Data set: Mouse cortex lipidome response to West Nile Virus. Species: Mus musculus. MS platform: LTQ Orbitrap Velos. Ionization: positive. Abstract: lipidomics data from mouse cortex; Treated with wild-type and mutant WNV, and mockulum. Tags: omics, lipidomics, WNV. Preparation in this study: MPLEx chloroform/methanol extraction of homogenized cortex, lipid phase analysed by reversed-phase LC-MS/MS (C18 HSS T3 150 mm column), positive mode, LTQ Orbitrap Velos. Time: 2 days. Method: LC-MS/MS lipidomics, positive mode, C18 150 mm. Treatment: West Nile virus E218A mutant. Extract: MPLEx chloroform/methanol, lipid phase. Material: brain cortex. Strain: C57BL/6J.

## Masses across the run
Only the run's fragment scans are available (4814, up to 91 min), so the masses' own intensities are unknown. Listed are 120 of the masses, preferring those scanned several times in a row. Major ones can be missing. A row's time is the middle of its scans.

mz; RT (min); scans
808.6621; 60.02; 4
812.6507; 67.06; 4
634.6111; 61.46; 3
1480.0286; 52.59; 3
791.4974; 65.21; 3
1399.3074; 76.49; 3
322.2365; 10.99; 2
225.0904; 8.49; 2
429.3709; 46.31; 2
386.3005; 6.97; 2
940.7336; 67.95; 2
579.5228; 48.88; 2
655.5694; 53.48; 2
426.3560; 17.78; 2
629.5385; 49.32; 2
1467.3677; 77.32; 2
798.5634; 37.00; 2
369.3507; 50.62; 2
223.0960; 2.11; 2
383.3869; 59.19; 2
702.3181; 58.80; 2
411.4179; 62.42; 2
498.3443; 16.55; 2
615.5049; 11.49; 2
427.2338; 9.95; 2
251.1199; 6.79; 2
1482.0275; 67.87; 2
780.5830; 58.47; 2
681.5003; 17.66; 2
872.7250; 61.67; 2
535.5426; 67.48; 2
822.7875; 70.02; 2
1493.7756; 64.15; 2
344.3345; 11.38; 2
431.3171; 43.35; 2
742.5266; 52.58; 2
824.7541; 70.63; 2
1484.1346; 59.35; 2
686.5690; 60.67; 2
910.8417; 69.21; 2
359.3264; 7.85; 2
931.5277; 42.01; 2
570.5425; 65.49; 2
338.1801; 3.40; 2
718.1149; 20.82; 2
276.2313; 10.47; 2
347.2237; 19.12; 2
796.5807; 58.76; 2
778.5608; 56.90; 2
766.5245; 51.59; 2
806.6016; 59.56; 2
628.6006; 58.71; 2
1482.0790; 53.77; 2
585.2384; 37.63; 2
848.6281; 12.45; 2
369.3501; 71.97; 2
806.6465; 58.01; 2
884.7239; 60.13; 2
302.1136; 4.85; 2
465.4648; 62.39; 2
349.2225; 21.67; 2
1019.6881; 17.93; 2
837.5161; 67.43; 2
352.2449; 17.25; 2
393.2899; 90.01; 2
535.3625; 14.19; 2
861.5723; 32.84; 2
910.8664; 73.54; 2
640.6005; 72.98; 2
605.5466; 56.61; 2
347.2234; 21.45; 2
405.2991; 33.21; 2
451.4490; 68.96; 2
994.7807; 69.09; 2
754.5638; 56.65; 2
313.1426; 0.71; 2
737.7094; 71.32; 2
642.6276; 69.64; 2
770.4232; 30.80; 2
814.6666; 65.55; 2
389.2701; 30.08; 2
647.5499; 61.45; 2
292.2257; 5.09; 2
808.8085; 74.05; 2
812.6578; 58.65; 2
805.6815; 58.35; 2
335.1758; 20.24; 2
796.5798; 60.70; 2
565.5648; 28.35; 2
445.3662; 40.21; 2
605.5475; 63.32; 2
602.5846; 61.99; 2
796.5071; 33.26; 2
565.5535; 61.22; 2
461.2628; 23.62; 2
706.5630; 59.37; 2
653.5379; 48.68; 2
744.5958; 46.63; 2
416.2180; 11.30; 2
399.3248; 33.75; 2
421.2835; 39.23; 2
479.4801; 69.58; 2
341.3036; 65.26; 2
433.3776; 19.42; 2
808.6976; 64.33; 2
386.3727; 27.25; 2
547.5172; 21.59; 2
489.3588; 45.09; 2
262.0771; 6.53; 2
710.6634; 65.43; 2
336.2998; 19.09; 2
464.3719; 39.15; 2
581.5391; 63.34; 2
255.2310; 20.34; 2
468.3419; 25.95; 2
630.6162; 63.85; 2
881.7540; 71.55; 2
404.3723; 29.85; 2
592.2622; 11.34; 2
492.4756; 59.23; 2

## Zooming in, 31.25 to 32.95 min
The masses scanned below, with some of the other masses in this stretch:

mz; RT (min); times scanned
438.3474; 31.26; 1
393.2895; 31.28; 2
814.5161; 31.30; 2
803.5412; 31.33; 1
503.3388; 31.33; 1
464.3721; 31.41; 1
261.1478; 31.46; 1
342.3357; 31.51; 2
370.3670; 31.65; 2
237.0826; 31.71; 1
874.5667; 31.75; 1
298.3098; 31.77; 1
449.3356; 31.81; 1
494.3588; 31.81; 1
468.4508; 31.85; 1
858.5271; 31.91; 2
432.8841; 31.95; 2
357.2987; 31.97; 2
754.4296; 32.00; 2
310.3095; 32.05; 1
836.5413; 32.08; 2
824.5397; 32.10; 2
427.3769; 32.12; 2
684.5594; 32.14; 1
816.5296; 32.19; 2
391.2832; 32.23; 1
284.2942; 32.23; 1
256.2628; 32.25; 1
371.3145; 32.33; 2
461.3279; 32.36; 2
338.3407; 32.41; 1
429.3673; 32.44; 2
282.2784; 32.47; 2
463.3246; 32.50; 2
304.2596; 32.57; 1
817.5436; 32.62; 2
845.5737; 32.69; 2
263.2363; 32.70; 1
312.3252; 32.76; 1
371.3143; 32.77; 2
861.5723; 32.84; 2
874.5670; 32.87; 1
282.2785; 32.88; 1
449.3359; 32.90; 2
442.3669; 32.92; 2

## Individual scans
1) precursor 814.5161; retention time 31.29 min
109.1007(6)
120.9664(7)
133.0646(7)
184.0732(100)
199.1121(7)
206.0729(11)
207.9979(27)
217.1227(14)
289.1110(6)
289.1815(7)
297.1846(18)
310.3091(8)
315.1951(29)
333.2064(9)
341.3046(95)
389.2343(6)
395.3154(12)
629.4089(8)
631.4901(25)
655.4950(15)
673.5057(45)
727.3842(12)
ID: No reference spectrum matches. No confident formula. Fragments with one fitting formula: 109.1007 C8H13+.

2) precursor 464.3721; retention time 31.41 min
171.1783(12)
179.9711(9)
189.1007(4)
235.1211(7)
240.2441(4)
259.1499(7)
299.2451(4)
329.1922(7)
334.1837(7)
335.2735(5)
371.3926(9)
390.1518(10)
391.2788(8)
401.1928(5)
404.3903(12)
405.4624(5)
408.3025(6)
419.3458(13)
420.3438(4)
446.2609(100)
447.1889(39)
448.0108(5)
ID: Tentative composition C28H50NO4+.

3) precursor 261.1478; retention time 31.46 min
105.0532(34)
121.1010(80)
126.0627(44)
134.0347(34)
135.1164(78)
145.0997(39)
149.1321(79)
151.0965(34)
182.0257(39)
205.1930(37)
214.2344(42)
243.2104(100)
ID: Tentative composition C16H21O3+. A better scan would help confirm this.

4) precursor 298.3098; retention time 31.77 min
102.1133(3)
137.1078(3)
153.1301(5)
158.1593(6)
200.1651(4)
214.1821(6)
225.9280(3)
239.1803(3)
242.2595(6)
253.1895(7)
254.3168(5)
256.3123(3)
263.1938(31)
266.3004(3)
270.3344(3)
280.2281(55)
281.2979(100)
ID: Tentative composition C19H40NO+. A better scan would help confirm this.

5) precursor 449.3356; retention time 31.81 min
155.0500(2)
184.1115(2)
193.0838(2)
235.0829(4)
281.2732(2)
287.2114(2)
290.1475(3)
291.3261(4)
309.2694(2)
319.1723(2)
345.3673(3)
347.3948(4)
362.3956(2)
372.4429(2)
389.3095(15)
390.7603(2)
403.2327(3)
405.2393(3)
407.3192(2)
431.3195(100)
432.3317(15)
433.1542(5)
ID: Tentative composition C26H45N2O4+.

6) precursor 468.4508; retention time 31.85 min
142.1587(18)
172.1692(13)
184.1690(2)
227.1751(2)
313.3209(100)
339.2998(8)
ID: Tentative composition C28H58N3O2+. Estimated probability 0.62. Class: Carboxylic acids and derivatives.
Peak formulas, by exact mass: 339.2998 = C20H39N2O2+ loss of C8H19N | 313.3209 = C19H41N2O+ loss of C9H17NO | 172.1692 = C10H22NO+ | 142.1587 = C9H20N+

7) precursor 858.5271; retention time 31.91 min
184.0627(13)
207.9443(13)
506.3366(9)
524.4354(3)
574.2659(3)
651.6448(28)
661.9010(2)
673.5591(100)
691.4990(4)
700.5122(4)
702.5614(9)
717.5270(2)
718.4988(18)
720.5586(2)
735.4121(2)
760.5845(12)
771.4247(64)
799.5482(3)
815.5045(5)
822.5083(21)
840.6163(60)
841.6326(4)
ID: The ion is C46H78NNaO10P+. A better scan would help confirm this.

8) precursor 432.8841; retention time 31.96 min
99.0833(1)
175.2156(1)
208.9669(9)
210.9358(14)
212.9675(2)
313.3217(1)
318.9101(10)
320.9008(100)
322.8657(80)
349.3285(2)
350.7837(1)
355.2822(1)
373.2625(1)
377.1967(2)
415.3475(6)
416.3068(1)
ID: Reads as inorganic or metal-containing ion. A better scan would help confirm this. Estimated probability 0.78.

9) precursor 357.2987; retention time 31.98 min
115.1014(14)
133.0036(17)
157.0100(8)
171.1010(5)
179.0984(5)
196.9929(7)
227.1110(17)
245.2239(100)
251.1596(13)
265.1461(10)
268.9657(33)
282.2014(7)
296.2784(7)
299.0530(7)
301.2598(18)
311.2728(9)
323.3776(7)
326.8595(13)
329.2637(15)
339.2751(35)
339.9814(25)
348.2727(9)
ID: Tentative composition C21H41O4+. A better scan would help confirm this. Much of the strong signal is not assigned to this ion.

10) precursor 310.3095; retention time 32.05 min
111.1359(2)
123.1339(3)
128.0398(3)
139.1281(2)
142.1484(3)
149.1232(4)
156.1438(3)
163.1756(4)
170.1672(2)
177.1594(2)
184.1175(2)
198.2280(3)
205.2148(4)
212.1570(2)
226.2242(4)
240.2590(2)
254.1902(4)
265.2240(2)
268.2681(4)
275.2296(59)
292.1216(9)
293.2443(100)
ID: Tentative composition C20H40NO+. Much of the strong signal is not assigned to this ion.

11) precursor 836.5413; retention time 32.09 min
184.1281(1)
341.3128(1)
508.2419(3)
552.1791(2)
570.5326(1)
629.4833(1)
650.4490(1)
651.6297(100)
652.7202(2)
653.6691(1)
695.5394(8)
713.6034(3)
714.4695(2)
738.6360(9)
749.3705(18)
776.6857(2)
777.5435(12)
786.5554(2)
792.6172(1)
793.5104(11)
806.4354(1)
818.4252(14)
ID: The ion is C46H79NO10P+. A better scan would help confirm this. Much of the strong signal is not assigned to this ion.

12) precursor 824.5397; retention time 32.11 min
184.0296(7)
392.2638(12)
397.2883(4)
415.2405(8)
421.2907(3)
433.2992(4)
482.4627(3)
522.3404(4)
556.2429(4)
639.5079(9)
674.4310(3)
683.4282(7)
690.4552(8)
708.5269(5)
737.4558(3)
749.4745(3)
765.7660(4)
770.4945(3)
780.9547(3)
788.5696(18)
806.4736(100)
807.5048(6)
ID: The ion is C45H79NO10P+. A better scan would help confirm this. Much of the strong signal is not assigned to this ion.

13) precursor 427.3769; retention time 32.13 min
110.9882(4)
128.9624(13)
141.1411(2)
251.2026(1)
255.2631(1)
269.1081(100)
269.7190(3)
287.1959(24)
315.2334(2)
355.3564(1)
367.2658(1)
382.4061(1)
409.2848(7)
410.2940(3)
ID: The ion is C26H51O4+. A better scan would help confirm this. Much of the strong signal is not assigned to this ion.

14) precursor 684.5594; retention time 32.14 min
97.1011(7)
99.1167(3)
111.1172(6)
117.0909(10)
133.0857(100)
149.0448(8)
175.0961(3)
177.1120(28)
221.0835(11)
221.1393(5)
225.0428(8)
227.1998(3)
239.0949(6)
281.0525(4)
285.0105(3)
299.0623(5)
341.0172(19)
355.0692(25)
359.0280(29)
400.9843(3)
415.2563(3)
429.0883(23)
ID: Reads as siloxane background ion. Estimated probability 0.95.

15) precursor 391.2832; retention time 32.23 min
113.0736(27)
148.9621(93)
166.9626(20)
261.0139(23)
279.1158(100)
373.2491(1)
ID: Tentative composition C24H39O4+. A better scan would help confirm this. Much of the strong signal is not assigned to this ion.

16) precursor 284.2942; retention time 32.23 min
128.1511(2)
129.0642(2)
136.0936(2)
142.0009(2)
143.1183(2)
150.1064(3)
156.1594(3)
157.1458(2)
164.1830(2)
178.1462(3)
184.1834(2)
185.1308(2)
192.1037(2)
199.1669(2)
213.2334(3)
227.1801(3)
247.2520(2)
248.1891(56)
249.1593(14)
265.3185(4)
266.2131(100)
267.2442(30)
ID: Tentative composition C18H38NO+. Much of the strong signal is not assigned to this ion.

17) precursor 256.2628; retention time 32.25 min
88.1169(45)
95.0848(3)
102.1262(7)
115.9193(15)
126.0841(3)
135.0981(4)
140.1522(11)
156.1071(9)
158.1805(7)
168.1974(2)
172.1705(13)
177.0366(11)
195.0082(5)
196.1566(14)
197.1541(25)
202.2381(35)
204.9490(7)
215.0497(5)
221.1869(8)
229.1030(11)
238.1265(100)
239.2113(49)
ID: Tentative composition C16H34NO+. A better scan would help confirm this. Much of the strong signal is not assigned to this ion.

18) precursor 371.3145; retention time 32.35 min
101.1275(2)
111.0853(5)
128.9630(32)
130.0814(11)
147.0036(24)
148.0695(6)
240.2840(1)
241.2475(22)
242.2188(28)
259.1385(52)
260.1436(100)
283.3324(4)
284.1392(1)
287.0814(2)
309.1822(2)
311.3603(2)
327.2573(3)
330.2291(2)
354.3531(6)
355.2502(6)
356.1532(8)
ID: The ion is C22H43O4+. A better scan would help confirm this. Much of the strong signal is not assigned to this ion.

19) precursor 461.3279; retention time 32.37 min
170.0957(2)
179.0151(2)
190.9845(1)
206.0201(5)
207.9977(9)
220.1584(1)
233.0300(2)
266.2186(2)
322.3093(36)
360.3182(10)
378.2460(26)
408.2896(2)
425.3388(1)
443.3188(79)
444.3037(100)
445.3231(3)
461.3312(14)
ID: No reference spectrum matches. No confident formula. Neutral losses: NH3 to 444.3037, H2O to 443.3188.

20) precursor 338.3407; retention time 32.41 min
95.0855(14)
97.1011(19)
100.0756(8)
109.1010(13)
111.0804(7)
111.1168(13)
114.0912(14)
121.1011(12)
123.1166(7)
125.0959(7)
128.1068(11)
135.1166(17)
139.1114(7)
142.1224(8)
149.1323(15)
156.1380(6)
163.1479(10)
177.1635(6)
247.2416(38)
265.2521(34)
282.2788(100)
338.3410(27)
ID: Ion C22H44NO+, likely [M+H]+ of C22H43NO; structure open. Estimated probability 0.95.
Possible structures for C22H43NO [M+H]+ (probability): N-tert-butyloctadec-9-enamide, CCCCCCCCC=CCCCCCCCC(=O)NC(C)(C)C (12%) | other (88%)
Peak formulas, by exact mass: 338.3410 = C22H44NO+ precursor | 282.2788 = C18H36NO+ loss of C4H8 | 265.2521 = C18H33O+ loss of C4H11N | 177.1635 = C13H21+ | 163.1479 = C12H19+ | 156.1380 = C9H18NO+ loss of C13H26 | 149.1323 = C11H17+ | 142.1224 = C8H16NO+ loss of C14H28 | 139.1114 = C9H15O+ loss of C13H29N | 135.1166 = C10H15+ | 128.1068 = C7H14NO+ | 125.0959 = C8H13O+ | 123.1166 = C9H15+ | 121.1011 = C9H13+ | 114.0912 = C6H12NO+ | 111.1168 = C8H15+ | 111.0804 = C7H11O+ | 109.1010 = C8H13+ | 100.0756 = C5H10NO+ | 97.1011 = C7H13+ | 95.0855 = C7H11+

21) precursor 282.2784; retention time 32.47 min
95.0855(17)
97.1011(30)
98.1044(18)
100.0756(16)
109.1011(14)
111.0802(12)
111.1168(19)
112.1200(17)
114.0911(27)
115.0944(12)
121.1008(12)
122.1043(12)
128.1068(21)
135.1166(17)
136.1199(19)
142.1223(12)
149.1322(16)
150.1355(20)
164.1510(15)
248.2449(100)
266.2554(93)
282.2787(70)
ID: The ion is C18H36NO+. Much of the strong signal is not assigned to this ion.

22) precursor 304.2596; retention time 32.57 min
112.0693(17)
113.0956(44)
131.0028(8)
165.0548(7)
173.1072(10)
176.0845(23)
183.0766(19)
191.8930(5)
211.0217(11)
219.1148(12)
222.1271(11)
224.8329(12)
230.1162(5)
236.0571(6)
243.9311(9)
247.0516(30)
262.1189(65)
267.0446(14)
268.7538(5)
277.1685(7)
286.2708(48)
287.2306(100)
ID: The ion is C18H35NNaO+. Another ion of the same compound would help confirm this. Much of the strong signal is not assigned to this ion.

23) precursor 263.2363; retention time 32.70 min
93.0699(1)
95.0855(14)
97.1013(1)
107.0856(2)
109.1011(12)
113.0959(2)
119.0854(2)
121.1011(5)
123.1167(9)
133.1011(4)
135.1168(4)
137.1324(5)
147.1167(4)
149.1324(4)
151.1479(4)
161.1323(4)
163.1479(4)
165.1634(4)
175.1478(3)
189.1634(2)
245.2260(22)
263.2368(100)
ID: Probably FA 18:2, C18H32O2, as [M+H-H2O]+. Estimated probability 0.72.
Peak formulas, by exact mass: 263.2368 = C18H31O+ precursor | 245.2260 = C18H29+ loss of H2O | 189.1634 = C14H21+ loss of C4H10O | 175.1478 = C13H19+ loss of C5H12O | 165.1634 = C12H21+ loss of C6H10O | 163.1479 = C12H19+ loss of C6H12O | 161.1323 = C12H17+ loss of C6H14O | 151.1479 = C11H19+ loss of C7H12O | 149.1324 = C11H17+ loss of C7H14O | 147.1167 = C11H15+ loss of C7H16O | 137.1324 = C10H17+ loss of C8H14O | 135.1168 = C10H15+ loss of C8H16O | 133.1011 = C10H13+ loss of C8H18O | 123.1167 = C9H15+ loss of C9H16O | 121.1011 = C9H13+ loss of C9H18O | 119.0854 = C9H11+ loss of C9H20O | 113.0959 = C7H13O+ loss of C11H18 | 109.1011 = C8H13+ loss of C10H18O | 107.0856 = C8H11+ loss of C10H20O | 97.1013 = C7H13+ loss of C11H18O | 95.0855 = C7H11+ loss of C11H20O | 93.0699 = C7H9+ loss of C11H22O

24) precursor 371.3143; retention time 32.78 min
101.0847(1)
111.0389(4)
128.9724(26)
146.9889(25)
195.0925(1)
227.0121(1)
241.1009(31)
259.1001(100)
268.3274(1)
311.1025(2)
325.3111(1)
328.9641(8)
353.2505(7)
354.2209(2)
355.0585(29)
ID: The ion is C22H43O4+. A better scan would help confirm this. Much of the strong signal is not assigned to this ion.

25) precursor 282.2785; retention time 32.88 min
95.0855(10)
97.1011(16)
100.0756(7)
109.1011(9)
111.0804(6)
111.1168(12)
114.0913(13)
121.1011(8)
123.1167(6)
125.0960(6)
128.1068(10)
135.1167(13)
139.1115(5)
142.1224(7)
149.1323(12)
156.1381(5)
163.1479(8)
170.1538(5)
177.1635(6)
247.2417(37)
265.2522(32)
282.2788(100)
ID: A weak lead: FA 18:1 amide, C18H35NO, [M+H]+. Estimated probability 0.50.
Peak formulas, by exact mass: 282.2788 = C18H36NO+ precursor | 265.2522 = C18H33O+ loss of NH3 | 247.2417 = C18H31+ loss of H2O + NH3 | 170.1538 = C10H20NO+ loss of C8H16 | 156.1381 = C9H18NO+ loss of C9H18 | 149.1323 = C11H17+ | 142.1224 = C8H16NO+ loss of C10H20 | 139.1115 = C9H15O+ loss of C9H21N | 135.1167 = C10H15+ | 128.1068 = C7H14NO+ loss of C11H22 | 125.0960 = C8H13O+ loss of C10H23N | 123.1167 = C9H15+ loss of C9H21NO | 121.1011 = C9H13+ | 114.0913 = C6H12NO+ loss of C12H24 | 111.1168 = C8H15+ loss of C10H21NO | 111.0804 = C7H11O+ loss of C11H25N | 109.1011 = C8H13+ loss of C10H23NO | 100.0756 = C5H10NO+ loss of C13H26 | 97.1011 = C7H13+ loss of C11H23NO | 95.0855 = C7H11+ loss of C11H25NO

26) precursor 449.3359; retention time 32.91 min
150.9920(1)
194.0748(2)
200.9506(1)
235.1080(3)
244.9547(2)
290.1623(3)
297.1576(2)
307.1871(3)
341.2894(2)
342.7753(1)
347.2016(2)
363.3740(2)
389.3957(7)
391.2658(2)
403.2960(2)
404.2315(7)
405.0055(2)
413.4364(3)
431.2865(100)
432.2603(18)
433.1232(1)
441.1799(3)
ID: Tentative composition C26H45N2O4+. A better scan would help confirm this. Much of the strong signal is not assigned to this ion.

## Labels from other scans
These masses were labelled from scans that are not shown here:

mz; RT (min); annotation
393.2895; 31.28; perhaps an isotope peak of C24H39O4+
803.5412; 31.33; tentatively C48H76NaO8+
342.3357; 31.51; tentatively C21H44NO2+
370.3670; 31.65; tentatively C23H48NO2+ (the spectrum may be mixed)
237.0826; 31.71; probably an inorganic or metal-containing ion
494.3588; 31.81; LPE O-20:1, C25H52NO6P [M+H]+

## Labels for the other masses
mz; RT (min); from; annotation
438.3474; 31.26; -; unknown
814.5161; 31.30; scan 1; unknown
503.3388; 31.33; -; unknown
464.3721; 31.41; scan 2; tentatively C28H50NO4+
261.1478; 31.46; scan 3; tentatively C16H21O3+
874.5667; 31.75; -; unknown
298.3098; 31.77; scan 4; tentatively C19H40NO+
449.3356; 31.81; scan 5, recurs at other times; tentatively C26H45N2O4+ (perhaps background, or a peak's tail)
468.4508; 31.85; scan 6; tentatively C28H58N3O2+
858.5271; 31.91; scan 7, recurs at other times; probably C46H78NNaO10P+ (perhaps background, or a peak's tail)
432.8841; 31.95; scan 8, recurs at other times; probably an inorganic or metal-containing ion (perhaps background, or a peak's tail)
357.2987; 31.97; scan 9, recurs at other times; tentatively C21H41O4+ (the spectrum may be mixed) (perhaps background, or a peak's tail)
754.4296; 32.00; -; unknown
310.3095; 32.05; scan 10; tentatively C20H40NO+ (the spectrum may be mixed)
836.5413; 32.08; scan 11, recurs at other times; probably C46H79NO10P+ (the spectrum may be mixed) (perhaps background, or a peak's tail)
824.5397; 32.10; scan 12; probably C45H79NO10P+ (the spectrum may be mixed)
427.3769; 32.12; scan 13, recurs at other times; probably C26H51O4+ (the spectrum may be mixed) (perhaps background, or a peak's tail)
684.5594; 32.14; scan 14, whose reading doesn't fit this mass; unknown
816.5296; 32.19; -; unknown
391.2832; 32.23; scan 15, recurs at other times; tentatively C24H39O4+ (the spectrum may be mixed) (perhaps background, or a peak's tail)
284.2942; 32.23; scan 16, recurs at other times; tentatively C18H38NO+ (the spectrum may be mixed) (perhaps background, or a peak's tail)
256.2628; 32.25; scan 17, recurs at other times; tentatively C16H34NO+ (the spectrum may be mixed) (perhaps background, or a peak's tail)
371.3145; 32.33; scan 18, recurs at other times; probably C22H43O4+ (the spectrum may be mixed) (perhaps background, or a peak's tail)
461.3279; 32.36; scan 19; unknown
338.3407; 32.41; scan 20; probably C22H43NO [M+H]+
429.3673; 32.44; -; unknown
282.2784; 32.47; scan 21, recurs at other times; probably C18H36NO+ (the spectrum may be mixed) (perhaps background, or a peak's tail)
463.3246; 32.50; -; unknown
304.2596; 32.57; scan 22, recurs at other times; probably C18H35NNaO+ (the spectrum may be mixed) (perhaps background, or a peak's tail)
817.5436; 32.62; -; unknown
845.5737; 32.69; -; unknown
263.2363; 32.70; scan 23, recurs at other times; likely FA 18:2, C18H32O2 [M+H-H2O]+ (perhaps background, or a peak's tail)
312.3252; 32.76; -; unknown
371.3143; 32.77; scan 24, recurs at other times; probably C22H43O4+ (the spectrum may be mixed) (perhaps background, or a peak's tail)
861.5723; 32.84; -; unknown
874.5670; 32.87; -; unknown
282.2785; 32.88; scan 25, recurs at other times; tentatively FA 18:1 amide, C18H35NO [M+H]+, usually a lab contaminant (perhaps background, or a peak's tail)
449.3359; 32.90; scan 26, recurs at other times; tentatively C26H45N2O4+ (the spectrum may be mixed) (perhaps background, or a peak's tail)
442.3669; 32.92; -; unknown